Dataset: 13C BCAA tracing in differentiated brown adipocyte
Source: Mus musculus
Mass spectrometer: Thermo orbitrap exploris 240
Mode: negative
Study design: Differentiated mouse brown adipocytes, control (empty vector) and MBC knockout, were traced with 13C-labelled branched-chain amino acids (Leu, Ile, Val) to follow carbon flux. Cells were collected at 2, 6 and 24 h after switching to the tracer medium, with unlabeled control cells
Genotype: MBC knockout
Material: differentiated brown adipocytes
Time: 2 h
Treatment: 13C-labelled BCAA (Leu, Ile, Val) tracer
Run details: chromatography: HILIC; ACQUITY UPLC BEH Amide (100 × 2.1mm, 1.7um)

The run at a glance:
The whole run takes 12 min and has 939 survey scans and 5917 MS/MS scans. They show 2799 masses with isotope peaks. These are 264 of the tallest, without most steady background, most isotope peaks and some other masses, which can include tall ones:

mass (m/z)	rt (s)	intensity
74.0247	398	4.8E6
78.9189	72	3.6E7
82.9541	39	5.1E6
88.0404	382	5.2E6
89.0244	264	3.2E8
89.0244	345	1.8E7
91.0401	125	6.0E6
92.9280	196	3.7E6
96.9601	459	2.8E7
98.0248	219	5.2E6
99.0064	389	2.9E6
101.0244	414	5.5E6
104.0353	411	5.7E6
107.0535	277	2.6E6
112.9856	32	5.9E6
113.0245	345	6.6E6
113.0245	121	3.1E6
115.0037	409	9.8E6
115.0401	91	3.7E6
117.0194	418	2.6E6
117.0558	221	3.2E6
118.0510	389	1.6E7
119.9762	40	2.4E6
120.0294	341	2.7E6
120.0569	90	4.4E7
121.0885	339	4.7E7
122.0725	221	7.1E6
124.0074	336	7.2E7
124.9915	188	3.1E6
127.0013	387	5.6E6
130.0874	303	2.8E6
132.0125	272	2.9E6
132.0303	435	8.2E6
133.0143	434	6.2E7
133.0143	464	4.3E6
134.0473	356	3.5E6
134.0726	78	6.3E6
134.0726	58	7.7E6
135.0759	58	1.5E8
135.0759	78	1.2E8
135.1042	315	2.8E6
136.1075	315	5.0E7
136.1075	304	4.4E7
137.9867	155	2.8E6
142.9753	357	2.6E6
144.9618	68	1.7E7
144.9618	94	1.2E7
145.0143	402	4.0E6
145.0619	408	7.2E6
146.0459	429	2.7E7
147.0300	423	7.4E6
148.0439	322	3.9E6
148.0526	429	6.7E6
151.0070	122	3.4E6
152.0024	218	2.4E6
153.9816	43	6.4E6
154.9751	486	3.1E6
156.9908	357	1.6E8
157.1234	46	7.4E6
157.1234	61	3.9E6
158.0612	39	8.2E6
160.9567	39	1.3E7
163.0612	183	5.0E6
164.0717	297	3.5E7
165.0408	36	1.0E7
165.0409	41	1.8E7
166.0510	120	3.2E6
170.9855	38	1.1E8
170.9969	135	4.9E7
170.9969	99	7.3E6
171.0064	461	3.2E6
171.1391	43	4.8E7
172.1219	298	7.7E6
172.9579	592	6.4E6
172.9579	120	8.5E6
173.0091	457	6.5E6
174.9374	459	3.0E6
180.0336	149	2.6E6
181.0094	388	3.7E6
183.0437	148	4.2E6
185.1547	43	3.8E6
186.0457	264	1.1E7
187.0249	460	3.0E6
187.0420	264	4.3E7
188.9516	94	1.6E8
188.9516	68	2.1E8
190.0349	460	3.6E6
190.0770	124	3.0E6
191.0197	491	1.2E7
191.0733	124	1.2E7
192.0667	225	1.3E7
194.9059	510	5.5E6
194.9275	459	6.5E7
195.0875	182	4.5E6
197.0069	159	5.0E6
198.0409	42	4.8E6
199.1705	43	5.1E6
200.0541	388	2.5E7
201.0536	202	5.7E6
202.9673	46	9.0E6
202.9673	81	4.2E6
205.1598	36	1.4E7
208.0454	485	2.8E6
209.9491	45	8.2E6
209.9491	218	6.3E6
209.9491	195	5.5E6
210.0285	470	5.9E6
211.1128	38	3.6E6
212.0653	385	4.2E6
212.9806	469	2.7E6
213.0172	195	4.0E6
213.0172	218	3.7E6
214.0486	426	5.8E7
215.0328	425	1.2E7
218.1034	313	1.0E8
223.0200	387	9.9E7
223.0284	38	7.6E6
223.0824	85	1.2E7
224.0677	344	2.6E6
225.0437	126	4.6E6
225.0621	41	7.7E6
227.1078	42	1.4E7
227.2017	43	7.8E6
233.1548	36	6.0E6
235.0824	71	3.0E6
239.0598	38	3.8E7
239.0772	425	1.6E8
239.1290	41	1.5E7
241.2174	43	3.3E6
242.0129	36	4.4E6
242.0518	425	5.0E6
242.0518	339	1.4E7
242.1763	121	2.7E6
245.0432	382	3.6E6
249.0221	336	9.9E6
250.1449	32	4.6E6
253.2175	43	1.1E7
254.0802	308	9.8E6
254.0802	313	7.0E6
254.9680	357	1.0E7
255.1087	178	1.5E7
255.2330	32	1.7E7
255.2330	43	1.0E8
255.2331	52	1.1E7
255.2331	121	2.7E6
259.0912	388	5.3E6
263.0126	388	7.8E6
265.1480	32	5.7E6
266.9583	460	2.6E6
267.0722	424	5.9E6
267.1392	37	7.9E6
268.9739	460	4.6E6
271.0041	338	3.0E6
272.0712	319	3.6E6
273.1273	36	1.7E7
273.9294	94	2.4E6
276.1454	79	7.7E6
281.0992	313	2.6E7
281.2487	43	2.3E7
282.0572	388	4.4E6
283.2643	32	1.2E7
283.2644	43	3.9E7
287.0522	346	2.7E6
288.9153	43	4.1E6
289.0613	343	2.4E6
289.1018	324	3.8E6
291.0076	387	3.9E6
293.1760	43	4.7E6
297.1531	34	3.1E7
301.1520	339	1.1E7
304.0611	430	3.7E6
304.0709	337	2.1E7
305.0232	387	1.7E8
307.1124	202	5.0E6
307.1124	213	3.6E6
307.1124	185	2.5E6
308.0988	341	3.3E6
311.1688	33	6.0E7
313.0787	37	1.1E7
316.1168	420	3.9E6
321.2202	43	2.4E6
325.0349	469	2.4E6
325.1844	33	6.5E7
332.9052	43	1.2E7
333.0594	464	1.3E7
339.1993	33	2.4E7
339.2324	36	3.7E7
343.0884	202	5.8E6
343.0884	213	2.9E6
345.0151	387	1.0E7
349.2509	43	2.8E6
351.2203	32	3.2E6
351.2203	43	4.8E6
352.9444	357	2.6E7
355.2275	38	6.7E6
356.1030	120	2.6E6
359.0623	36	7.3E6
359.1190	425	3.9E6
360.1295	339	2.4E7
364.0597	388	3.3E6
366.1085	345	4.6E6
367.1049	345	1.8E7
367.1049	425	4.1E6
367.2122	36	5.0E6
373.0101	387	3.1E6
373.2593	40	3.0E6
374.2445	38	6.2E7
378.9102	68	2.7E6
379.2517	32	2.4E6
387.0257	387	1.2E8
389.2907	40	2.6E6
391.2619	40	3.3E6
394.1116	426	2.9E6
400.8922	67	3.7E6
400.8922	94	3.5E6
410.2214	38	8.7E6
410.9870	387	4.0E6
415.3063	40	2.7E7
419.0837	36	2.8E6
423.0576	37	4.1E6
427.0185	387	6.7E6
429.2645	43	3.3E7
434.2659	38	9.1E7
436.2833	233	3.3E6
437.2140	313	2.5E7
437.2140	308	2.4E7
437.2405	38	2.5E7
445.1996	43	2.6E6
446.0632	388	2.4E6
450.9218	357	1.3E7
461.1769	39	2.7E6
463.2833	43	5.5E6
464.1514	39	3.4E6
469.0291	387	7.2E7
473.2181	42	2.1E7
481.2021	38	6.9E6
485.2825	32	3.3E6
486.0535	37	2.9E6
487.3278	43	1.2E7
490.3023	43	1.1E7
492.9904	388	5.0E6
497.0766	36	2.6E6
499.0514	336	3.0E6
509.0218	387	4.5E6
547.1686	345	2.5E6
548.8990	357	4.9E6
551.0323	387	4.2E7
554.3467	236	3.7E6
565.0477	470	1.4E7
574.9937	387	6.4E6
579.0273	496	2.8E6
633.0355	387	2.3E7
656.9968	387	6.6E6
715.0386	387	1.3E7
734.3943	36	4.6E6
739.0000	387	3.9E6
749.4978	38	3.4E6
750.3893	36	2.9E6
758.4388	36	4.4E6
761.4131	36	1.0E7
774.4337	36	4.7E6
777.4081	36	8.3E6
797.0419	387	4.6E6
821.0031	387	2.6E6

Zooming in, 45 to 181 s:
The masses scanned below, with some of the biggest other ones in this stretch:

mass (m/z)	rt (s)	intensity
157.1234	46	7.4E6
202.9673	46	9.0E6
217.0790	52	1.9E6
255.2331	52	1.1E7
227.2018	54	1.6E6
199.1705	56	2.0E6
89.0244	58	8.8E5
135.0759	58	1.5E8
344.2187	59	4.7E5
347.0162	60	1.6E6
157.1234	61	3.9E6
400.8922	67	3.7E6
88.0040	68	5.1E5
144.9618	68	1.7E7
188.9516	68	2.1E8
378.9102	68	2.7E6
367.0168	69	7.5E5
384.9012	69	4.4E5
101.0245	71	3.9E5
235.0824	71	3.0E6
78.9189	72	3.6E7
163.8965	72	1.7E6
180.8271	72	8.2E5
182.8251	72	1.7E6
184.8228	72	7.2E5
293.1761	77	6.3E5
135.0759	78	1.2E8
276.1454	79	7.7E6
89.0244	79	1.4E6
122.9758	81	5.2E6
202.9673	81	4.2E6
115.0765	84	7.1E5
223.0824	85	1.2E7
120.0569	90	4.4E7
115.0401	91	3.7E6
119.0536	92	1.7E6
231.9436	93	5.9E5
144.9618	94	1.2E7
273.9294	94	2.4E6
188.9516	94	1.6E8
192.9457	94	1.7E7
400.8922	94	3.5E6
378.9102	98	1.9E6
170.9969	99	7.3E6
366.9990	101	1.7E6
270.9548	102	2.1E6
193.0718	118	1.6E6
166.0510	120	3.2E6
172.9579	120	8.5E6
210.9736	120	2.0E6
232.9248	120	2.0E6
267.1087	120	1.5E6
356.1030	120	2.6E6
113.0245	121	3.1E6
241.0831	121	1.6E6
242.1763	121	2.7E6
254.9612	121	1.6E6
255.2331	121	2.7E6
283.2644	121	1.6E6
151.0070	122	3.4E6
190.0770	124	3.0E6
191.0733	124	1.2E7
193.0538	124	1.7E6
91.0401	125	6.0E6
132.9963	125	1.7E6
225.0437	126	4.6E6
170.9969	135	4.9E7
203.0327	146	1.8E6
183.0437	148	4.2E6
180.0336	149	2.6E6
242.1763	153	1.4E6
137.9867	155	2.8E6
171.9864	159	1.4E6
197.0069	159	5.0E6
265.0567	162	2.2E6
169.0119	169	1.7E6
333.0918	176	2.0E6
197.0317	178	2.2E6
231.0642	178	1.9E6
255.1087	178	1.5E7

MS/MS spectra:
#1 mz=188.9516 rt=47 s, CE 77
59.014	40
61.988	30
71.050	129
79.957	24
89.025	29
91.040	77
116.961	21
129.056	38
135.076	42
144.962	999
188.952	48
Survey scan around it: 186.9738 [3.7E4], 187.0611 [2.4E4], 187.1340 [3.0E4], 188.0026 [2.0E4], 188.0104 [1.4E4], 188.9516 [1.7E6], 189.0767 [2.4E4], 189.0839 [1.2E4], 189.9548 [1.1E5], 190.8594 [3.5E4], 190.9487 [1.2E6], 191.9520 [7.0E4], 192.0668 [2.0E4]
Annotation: Ion C7H3Cl2O2-, likely [M-H]- of C7H4Cl2O2; structure open. Confidence 1.00. Class: Benzene and substituted derivatives.
Structure candidates for C7H4Cl2O2 [M-H]-, most likely first:
2,4-Dichlorobenzoic acid, O=C(O)c1ccc(Cl)cc1Cl, p=44%
2,6-dichlorobenzoic acid, O=C(O)c1c(Cl)cccc1Cl, p=11%
3,4-dichlorobenzoic acid, O=C(O)c1ccc(Cl)c(Cl)c1, p=6%
2,5-dichlorobenzoic acid, O=C(O)c1cc(Cl)ccc1Cl, p=6%
2,3-dichlorobenzoic acid, O=C(O)c1cccc(Cl)c1Cl, p=4%
other, p=29%
Peak formulas, by exact mass:
188.952 = precursor
144.962 = C6H3Cl2- (CO2 lost)

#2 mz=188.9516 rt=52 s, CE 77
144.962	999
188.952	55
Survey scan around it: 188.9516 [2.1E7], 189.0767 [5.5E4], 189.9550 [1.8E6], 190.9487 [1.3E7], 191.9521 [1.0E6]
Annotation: Ion C7H3Cl2O2-, likely [M-H]- of C7H4Cl2O2; structure open. Confidence 0.99. Class: Benzene and substituted derivatives.
Structure candidates for C7H4Cl2O2 [M-H]-, most likely first:
2,4-Dichlorobenzoic acid, O=C(O)c1ccc(Cl)cc1Cl, p=39%
3,4-dichlorobenzoic acid, O=C(O)c1ccc(Cl)c(Cl)c1, p=16%
2,5-dichlorobenzoic acid, O=C(O)c1cc(Cl)ccc1Cl, p=14%
other, p=31%
Peak formulas, by exact mass:
188.952 = precursor
144.962 = C6H3Cl2- (CO2 lost)

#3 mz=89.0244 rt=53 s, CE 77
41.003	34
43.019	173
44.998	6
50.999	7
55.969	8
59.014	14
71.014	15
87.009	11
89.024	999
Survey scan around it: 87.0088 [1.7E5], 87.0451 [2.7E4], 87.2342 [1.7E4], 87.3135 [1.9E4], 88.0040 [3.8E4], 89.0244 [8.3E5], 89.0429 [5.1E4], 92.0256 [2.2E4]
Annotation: Ion formula C3H5O3-; adduct and structure open. Confidence 1.00.
Peak formulas, by exact mass:
89.024 = precursor
71.014 = C3H3O2- (H2O lost)
59.014 = C2H3O2- (CH2O lost)
43.019 = C2H3O- (CH2O2 lost)
41.003 = C2HO- (CH4O2 lost)

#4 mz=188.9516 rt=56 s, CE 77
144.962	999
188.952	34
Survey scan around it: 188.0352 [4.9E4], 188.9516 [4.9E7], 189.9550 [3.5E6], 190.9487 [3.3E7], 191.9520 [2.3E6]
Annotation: Ion C7H3Cl2O2-, likely [M-H]- of C7H4Cl2O2; structure open. Confidence 1.00.
Structure candidates for C7H4Cl2O2 [M-H]-, most likely first:
2,4-Dichlorobenzoic acid, O=C(O)c1ccc(Cl)cc1Cl, p=49%
3,4-dichlorobenzoic acid, O=C(O)c1ccc(Cl)c(Cl)c1, p=11%
2,5-dichlorobenzoic acid, O=C(O)c1cc(Cl)ccc1Cl, p=10%
other, p=30%
Peak formulas, by exact mass:
188.952 = precursor
144.962 = C6H3Cl2- (CO2 lost)

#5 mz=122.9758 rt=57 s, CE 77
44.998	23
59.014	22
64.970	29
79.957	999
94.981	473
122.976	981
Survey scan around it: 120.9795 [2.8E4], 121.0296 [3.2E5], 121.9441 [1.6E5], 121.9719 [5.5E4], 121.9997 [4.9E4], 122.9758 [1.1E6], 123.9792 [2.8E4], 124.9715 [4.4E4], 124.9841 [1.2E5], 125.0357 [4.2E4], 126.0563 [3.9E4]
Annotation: Ion C2H3O4S-, likely [M-H]- of C2H4O4S; structure open. Confidence 1.00. Class: Organic sulfonic acids and derivatives.
Structure candidates for C2H4O4S [M-H]-, most likely first:
Sulfoacetaldehyde, O=CCS(=O)(=O)O, p=48%
oxirane-2-sulfonic acid, O=S(=O)(O)C1CO1, p=4%
other, p=48%
Peak formulas, by exact mass:
122.976 = precursor
94.981 = CH3O3S- (CO lost)

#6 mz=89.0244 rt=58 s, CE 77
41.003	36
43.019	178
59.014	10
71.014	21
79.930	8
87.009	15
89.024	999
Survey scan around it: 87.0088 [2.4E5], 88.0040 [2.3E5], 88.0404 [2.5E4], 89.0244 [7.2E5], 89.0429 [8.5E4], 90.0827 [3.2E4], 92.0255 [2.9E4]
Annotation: Ion formula C3H5O3-; adduct and structure open. Confidence 1.00.
Peak formulas, by exact mass:
89.024 = precursor
71.014 = C3H3O2- (H2O lost)
59.014 = C2H3O2- (CH2O lost)
43.019 = C2H3O- (CH2O2 lost)
41.003 = C2HO- (CH4O2 lost)

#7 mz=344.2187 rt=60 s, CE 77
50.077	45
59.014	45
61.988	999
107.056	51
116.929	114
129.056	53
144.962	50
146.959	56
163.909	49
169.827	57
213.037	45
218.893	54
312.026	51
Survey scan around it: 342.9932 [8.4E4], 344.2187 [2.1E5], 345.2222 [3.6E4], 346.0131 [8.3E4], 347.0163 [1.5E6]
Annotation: Low-mass fragments fit 129.056 C6H9O3-. Ranked ion formulas (unconfirmed): C16H30N3O5-, score 0.23. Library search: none.

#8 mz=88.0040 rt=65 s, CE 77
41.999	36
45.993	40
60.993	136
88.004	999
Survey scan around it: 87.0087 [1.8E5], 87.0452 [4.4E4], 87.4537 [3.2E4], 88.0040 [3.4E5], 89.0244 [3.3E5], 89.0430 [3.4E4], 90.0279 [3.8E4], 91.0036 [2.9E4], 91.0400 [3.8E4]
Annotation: Ion formula C2H2NO3-; adduct and structure open. Confidence 1.00. Class: Carboxylic acids and derivatives.
Peak formulas, by exact mass:
88.004 = precursor
60.993 = CHO3- (HCN lost)
41.999 = CNO- (CH2O2 lost)

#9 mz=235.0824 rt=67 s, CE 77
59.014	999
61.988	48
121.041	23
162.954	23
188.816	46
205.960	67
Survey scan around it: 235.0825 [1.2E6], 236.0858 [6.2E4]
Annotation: Ion formula C9H15O7-; adduct and structure open. Confidence 0.98.
Peak formulas, by exact mass:
59.014 = C2H3O2- (C7H12O5 lost)

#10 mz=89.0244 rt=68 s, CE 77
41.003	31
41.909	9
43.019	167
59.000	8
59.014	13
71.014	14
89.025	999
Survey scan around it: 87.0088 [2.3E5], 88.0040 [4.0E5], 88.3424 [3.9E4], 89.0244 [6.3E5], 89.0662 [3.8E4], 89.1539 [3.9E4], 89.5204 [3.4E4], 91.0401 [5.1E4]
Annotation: Ion formula C3H5O3-; adduct and structure open. Confidence 1.00.
Peak formulas, by exact mass:
89.025 = precursor
71.014 = C3H3O2- (H2O lost)
59.014 = C2H3O2- (CH2O lost)
43.019 = C2H3O- (CH2O2 lost)
41.003 = C2HO- (CH4O2 lost)

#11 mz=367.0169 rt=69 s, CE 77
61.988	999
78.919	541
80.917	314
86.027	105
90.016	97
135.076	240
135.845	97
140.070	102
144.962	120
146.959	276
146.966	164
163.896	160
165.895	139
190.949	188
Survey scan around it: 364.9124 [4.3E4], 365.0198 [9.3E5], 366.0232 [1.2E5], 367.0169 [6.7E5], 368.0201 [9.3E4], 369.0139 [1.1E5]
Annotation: Reads as inorganic or metal-containing ion. Confidence 0.65.

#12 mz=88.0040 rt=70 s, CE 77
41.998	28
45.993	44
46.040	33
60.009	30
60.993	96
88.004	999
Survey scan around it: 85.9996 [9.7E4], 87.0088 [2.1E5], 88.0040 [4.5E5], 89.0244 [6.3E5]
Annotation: Ion formula C2H2NO3-; adduct and structure open. Confidence 1.00. Class: Carboxylic acids and derivatives.
Peak formulas, by exact mass:
88.004 = precursor
60.993 = CHO3- (HCN lost)
60.009 = CH2NO2- (CO lost)
41.998 = CNO- (CH2O2 lost)

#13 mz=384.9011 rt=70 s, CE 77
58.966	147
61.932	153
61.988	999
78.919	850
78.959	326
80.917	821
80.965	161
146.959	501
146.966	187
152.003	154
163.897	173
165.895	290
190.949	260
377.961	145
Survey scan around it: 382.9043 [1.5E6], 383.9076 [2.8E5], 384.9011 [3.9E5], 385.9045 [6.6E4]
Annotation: Reads as inorganic or metal-containing ion. Confidence 0.65.

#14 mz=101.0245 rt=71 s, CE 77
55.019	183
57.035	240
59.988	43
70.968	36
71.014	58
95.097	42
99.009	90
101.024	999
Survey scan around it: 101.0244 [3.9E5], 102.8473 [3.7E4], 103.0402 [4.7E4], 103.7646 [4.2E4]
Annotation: Ion formula C4H5O3-; adduct and structure open. Confidence 1.00.
Peak formulas, by exact mass:
101.024 = precursor
71.014 = C3H3O2- (CH2O lost)
57.035 = C3H5O- (CO2 lost)
55.019 = C3H3O- (CH2O2 lost)

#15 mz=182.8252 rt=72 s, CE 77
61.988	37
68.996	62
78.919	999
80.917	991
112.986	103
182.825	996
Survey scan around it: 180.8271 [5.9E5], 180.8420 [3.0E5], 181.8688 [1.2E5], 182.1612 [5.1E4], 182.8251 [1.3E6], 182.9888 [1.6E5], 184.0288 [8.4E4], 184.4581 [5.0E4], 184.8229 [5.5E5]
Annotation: Reads as inorganic or metal-containing ion. Confidence 0.80.

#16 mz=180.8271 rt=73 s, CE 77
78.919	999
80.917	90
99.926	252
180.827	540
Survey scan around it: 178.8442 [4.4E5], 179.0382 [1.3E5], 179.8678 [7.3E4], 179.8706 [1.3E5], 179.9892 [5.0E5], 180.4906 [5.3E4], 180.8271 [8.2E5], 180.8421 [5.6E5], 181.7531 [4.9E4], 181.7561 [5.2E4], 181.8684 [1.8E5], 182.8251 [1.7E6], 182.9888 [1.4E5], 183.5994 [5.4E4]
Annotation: Reads as inorganic or metal-containing ion. Confidence 0.80.

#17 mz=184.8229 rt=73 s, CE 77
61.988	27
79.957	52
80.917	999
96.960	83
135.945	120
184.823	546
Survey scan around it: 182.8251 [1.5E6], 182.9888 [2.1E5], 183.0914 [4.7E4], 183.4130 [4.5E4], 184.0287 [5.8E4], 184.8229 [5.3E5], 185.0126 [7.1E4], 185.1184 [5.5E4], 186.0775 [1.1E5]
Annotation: Reads as inorganic or metal-containing ion. Confidence 0.65.

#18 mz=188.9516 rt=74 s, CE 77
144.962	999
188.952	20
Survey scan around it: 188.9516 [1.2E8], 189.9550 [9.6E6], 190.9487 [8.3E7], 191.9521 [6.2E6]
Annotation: Ion C7H3Cl2O2-, likely [M-H]- of C7H4Cl2O2; structure open. Confidence 0.99.
Structure candidates for C7H4Cl2O2 [M-H]-, most likely first:
2,4-Dichlorobenzoic acid, O=C(O)c1ccc(Cl)cc1Cl, p=41%
3,4-dichlorobenzoic acid, O=C(O)c1ccc(Cl)c(Cl)c1, p=15%
2,5-dichlorobenzoic acid, O=C(O)c1cc(Cl)ccc1Cl, p=13%
other, p=31%
Peak formulas, by exact mass:
188.952 = precursor
144.962 = C6H3Cl2- (CO2 lost)

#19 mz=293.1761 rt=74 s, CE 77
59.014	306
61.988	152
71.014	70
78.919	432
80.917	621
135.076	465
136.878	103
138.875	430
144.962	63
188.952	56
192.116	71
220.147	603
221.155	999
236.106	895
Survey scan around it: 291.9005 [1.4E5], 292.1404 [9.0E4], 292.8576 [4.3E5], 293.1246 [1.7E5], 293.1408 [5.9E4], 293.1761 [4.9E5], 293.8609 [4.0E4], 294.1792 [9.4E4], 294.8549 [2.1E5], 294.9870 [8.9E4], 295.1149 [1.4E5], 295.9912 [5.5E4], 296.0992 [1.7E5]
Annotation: Ion formula C17H25O4-; adduct and structure open. Confidence 0.98.
Peak formulas, by exact mass:
236.106 = C13H16O4-•
221.155 = C14H21O2- (C3H4O2 lost)
220.147 = C14H20O2-•
71.014 = C3H3O2-
59.014 = C2H3O2-

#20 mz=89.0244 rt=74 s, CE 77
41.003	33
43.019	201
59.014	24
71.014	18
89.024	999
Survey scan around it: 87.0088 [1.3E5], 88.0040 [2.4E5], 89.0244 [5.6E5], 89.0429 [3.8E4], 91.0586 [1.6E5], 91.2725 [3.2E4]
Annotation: Ion formula C3H5O3-; adduct and structure open. Confidence 1.00.
Peak formulas, by exact mass:
89.024 = precursor
71.014 = C3H3O2- (H2O lost)
59.014 = C2H3O2- (CH2O lost)
43.019 = C2H3O- (CH2O2 lost)
41.003 = C2HO- (CH4O2 lost)

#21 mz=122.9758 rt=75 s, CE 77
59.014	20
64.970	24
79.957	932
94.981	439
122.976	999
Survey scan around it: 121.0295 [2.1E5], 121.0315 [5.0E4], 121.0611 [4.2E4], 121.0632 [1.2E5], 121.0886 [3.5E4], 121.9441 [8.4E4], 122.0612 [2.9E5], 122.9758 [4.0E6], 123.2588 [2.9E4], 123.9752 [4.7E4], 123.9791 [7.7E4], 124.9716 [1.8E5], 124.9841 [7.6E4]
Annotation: Ion C2H3O4S-, likely [M-H]- of C2H4O4S; structure open. Confidence 1.00.
Structure candidates for C2H4O4S [M-H]-, most likely first:
Sulfoacetaldehyde, O=CCS(=O)(=O)O, p=48%
oxirane-2-sulfonic acid, O=S(=O)(O)C1CO1, p=4%
other, p=48%
Peak formulas, by exact mass:
122.976 = precursor
94.981 = CH3O3S- (CO lost)

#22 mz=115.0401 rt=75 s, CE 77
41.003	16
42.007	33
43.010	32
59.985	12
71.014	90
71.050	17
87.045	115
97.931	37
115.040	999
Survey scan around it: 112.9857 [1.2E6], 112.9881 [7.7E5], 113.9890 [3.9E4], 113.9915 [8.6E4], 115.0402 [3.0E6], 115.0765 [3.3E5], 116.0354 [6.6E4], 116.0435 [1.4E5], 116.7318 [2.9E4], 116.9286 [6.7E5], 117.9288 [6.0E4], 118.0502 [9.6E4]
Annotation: Ion formula C5H7O3-; adduct and structure open. Confidence 1.00.
Peak formulas, by exact mass:
115.040 = precursor
87.045 = C4H7O2- (CO lost)
71.050 = C4H7O- (CO2 lost)
71.014 = C3H3O2- (C2H4O lost)
41.003 = C2HO- (C3H6O2 lost)

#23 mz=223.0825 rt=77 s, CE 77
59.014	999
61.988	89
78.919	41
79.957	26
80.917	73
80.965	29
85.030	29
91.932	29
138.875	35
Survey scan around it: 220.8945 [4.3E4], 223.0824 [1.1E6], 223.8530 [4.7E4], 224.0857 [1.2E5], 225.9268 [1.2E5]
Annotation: Ion formula C8H15O7-; adduct and structure open. Confidence 0.97.
Peak formulas, by exact mass:
59.014 = C2H3O2- (C6H12O5 lost)

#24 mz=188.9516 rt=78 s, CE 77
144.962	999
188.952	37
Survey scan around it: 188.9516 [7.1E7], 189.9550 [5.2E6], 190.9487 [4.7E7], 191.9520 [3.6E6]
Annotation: Ion C7H3Cl2O2-, likely [M-H]- of C7H4Cl2O2; structure open. Confidence 0.99.
Structure candidates for C7H4Cl2O2 [M-H]-, most likely first:
2,4-Dichlorobenzoic acid, O=C(O)c1ccc(Cl)cc1Cl, p=41%
3,4-dichlorobenzoic acid, O=C(O)c1ccc(Cl)c(Cl)c1, p=14%
2,5-dichlorobenzoic acid, O=C(O)c1cc(Cl)ccc1Cl, p=12%
other, p=33%
Peak formulas, by exact mass:
188.952 = precursor
144.962 = C6H3Cl2- (CO2 lost)

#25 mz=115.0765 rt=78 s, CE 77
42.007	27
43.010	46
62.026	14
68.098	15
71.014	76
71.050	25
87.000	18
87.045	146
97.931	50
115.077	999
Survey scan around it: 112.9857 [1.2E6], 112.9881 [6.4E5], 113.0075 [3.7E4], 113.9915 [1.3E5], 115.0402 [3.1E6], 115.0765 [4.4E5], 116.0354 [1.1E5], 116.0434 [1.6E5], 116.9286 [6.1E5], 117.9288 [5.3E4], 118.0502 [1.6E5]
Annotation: Ion C6H11O2-, likely [M-H]- of C6H12O2; structure open. Confidence 1.00. Class: Fatty Acyls.
Structure candidates for C6H12O2 [M-H]-, most likely first:
2,2-dimethylbutyric acid, CCC(C)(C)C(=O)O, p=44%
hexanoate, CCCCCC(=O)O, p=19%
2-ethylbutyric acid, CCC(CC)C(=O)O, p=10%
2-Methylvaleric Acid, CCCC(C)C(=O)O, p=4%
4-Methylvaleric acid, CC(C)CCC(=O)O, p=3%
other, p=20%
Peak formulas, by exact mass:
115.077 = precursor
87.045 = C4H7O2- (C2H4 lost)
71.050 = C4H7O- (C2H4O lost)
71.014 = C3H3O2- (C3H8 lost)

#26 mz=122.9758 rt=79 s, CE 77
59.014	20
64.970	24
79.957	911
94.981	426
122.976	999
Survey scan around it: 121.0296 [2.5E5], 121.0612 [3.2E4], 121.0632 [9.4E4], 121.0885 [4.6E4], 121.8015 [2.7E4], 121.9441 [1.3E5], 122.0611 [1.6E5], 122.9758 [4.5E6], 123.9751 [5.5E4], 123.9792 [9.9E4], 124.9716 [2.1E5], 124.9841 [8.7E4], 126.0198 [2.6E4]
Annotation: Ion C2H3O4S-, likely [M-H]- of C2H4O4S; structure open. Confidence 1.00.
Structure candidates for C2H4O4S [M-H]-, most likely first:
Sulfoacetaldehyde, O=CCS(=O)(=O)O, p=48%
oxirane-2-sulfonic acid, O=S(=O)(O)C1CO1, p=4%
other, p=48%
Peak formulas, by exact mass:
122.976 = precursor
94.981 = CH3O3S- (CO lost)

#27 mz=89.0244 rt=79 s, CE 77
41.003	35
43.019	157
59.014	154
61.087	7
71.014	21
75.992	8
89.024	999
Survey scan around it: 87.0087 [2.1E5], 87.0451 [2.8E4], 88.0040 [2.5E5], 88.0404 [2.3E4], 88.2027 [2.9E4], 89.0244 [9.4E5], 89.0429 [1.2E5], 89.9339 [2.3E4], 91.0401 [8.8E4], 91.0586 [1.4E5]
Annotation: Ion formula C3H5O3-; adduct and structure open. Confidence 1.00.
Peak formulas, by exact mass:
89.024 = precursor
71.014 = C3H3O2- (H2O lost)
59.014 = C2H3O2- (CH2O lost)
43.019 = C2H3O- (CH2O2 lost)
41.003 = C2HO- (CH4O2 lost)

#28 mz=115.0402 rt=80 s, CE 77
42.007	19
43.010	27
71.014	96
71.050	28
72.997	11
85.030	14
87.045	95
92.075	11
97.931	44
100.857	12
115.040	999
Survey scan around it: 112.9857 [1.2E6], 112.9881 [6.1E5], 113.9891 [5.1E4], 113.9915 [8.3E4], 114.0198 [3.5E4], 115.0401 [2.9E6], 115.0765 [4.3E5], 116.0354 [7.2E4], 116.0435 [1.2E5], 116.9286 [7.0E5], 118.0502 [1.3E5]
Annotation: Ion formula C5H7O3-; adduct and structure open. Confidence 1.00.
Peak formulas, by exact mass:
115.040 = precursor
87.045 = C4H7O2- (CO lost)
85.030 = C4H5O2- (CH2O lost)
71.050 = C4H7O- (CO2 lost)
71.014 = C3H3O2- (C2H4O lost)

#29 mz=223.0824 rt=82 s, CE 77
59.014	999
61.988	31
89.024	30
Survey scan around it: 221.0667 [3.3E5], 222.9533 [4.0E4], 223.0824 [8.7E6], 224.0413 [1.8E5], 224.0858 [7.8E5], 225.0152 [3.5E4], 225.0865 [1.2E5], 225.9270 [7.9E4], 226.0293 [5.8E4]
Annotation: Ion formula C8H15O7-; adduct and structure open. Confidence 0.97.
Peak formulas, by exact mass:
59.014 = C2H3O2- (C6H12O5 lost)

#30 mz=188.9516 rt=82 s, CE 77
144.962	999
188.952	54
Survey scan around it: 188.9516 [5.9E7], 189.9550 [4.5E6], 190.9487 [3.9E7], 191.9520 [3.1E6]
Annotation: Ion C7H3Cl2O2-, likely [M-H]- of C7H4Cl2O2; structure open. Confidence 0.98.
Structure candidates for C7H4Cl2O2 [M-H]-, most likely first:
2,4-Dichlorobenzoic acid, O=C(O)c1ccc(Cl)cc1Cl, p=41%
3,4-dichlorobenzoic acid, O=C(O)c1ccc(Cl)c(Cl)c1, p=14%
2,5-dichlorobenzoic acid, O=C(O)c1cc(Cl)ccc1Cl, p=14%
other, p=31%
Peak formulas, by exact mass:
188.952 = precursor
144.962 = C6H3Cl2- (CO2 lost)

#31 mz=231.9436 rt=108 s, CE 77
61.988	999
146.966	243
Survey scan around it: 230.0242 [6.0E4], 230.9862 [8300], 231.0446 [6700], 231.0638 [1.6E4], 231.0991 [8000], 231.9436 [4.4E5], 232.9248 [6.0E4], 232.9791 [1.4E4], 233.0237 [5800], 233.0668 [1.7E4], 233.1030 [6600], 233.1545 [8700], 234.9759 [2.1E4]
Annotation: Reads as inorganic or metal-containing ion. Confidence 0.80.

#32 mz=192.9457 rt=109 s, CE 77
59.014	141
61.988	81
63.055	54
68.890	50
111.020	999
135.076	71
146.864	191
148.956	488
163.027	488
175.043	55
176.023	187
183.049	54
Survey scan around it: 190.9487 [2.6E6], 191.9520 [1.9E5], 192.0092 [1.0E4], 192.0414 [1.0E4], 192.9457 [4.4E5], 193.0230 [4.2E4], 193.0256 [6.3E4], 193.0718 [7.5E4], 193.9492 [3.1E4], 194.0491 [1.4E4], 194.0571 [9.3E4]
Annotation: Losses from the precursor: CO2 to 148.956. Formula: undetermined. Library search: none.

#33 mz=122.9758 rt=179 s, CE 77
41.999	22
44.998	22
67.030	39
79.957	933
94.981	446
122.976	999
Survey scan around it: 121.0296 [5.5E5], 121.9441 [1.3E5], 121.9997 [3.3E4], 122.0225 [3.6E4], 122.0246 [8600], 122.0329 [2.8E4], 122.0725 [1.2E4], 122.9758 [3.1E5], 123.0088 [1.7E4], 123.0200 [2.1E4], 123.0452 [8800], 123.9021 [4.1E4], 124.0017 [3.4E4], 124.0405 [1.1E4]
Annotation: Ion C2H3O4S-, likely [M-H]- of C2H4O4S; structure open. Confidence 1.00. Class: Organic sulfonic acids and derivatives.
Structure candidates for C2H4O4S [M-H]-, most likely first:
Sulfoacetaldehyde, O=CCS(=O)(=O)O, p=48%
oxirane-2-sulfonic acid, O=S(=O)(O)C1CO1, p=4%
other, p=48%
Peak formulas, by exact mass:
122.976 = precursor
94.981 = CH3O3S- (CO lost)

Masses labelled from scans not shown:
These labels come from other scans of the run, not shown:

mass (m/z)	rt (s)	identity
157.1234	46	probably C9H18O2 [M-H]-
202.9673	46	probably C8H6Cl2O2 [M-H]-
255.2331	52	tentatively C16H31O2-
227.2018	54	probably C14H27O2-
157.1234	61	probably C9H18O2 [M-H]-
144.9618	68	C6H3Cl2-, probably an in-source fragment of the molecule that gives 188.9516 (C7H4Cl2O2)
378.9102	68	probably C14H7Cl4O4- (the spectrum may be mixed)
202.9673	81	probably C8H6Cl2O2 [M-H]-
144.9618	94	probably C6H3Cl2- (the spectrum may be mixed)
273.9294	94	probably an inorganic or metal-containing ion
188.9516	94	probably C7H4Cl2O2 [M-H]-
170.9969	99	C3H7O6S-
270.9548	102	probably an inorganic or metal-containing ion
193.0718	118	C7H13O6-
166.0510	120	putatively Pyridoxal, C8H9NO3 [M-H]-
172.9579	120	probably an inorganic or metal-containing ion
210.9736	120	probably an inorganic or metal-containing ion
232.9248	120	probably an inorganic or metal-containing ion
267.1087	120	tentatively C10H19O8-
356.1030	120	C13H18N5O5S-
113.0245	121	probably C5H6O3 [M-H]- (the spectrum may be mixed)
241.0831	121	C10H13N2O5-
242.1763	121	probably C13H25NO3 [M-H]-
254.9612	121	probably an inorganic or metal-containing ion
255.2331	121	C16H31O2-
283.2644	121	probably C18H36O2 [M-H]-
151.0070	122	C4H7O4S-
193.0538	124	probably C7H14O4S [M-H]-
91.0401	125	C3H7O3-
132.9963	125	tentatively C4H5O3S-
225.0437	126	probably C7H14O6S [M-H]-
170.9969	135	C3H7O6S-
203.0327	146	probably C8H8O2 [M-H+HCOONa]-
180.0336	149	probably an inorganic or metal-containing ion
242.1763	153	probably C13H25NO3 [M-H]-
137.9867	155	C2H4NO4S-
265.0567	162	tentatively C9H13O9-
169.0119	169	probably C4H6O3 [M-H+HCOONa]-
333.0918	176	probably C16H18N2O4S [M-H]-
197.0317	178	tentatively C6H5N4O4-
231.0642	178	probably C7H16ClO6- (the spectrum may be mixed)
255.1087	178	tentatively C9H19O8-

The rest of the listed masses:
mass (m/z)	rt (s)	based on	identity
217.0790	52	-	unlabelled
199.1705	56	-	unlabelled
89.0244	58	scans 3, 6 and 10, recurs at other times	C3H5O3- (perhaps background, or a peak's tail)
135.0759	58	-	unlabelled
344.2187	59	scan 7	unlabelled
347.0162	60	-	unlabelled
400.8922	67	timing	probably [2M+Na-2H]- of the molecule that gives 188.9516 (C7H4Cl2O2)
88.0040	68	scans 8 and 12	C2H2NO3-
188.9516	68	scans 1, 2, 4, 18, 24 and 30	probably C7H4Cl2O2 [M-H]-
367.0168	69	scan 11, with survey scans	probably an isotope peak of 365.0197
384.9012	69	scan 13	probably an inorganic or metal-containing ion
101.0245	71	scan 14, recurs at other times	C4H5O3- (perhaps background, or a peak's tail)
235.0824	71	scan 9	C9H15O7-
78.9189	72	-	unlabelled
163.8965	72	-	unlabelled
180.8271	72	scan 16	probably an inorganic or metal-containing ion
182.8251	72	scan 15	probably an inorganic or metal-containing ion
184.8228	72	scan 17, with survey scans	probably an isotope peak of 182.8251
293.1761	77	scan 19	C17H25O4-
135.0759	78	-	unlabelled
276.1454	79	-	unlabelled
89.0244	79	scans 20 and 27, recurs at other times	C3H5O3- (perhaps background, or a peak's tail)
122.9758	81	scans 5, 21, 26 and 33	probably C2H4O4S [M-H]-
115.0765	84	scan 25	probably C6H12O2 [M-H]-
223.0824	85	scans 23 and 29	C8H15O7-
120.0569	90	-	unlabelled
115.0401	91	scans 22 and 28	C5H7O3-
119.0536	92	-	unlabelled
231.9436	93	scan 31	probably an inorganic or metal-containing ion
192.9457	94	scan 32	unlabelled
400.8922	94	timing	probably [2M+Na-2H]- of the molecule that gives 188.9516 (C7H4Cl2O2)
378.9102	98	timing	probably [2M-H]- of the molecule that gives 188.9516 (C7H4Cl2O2)
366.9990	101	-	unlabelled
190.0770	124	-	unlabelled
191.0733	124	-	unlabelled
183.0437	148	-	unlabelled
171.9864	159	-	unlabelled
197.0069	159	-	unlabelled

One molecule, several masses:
- At 68 s, 3 masses probably come from one molecule, C7H4Cl2O2: 188.9516 [M-H]-, 400.8922 [2M+Na-2H]- and 144.9618 fragment.
- At 94 s, 3 masses probably come from one molecule, C7H4Cl2O2: 188.9516 [M-H]-, 378.9102 [2M-H]- and 400.8922 [2M+Na-2H]-.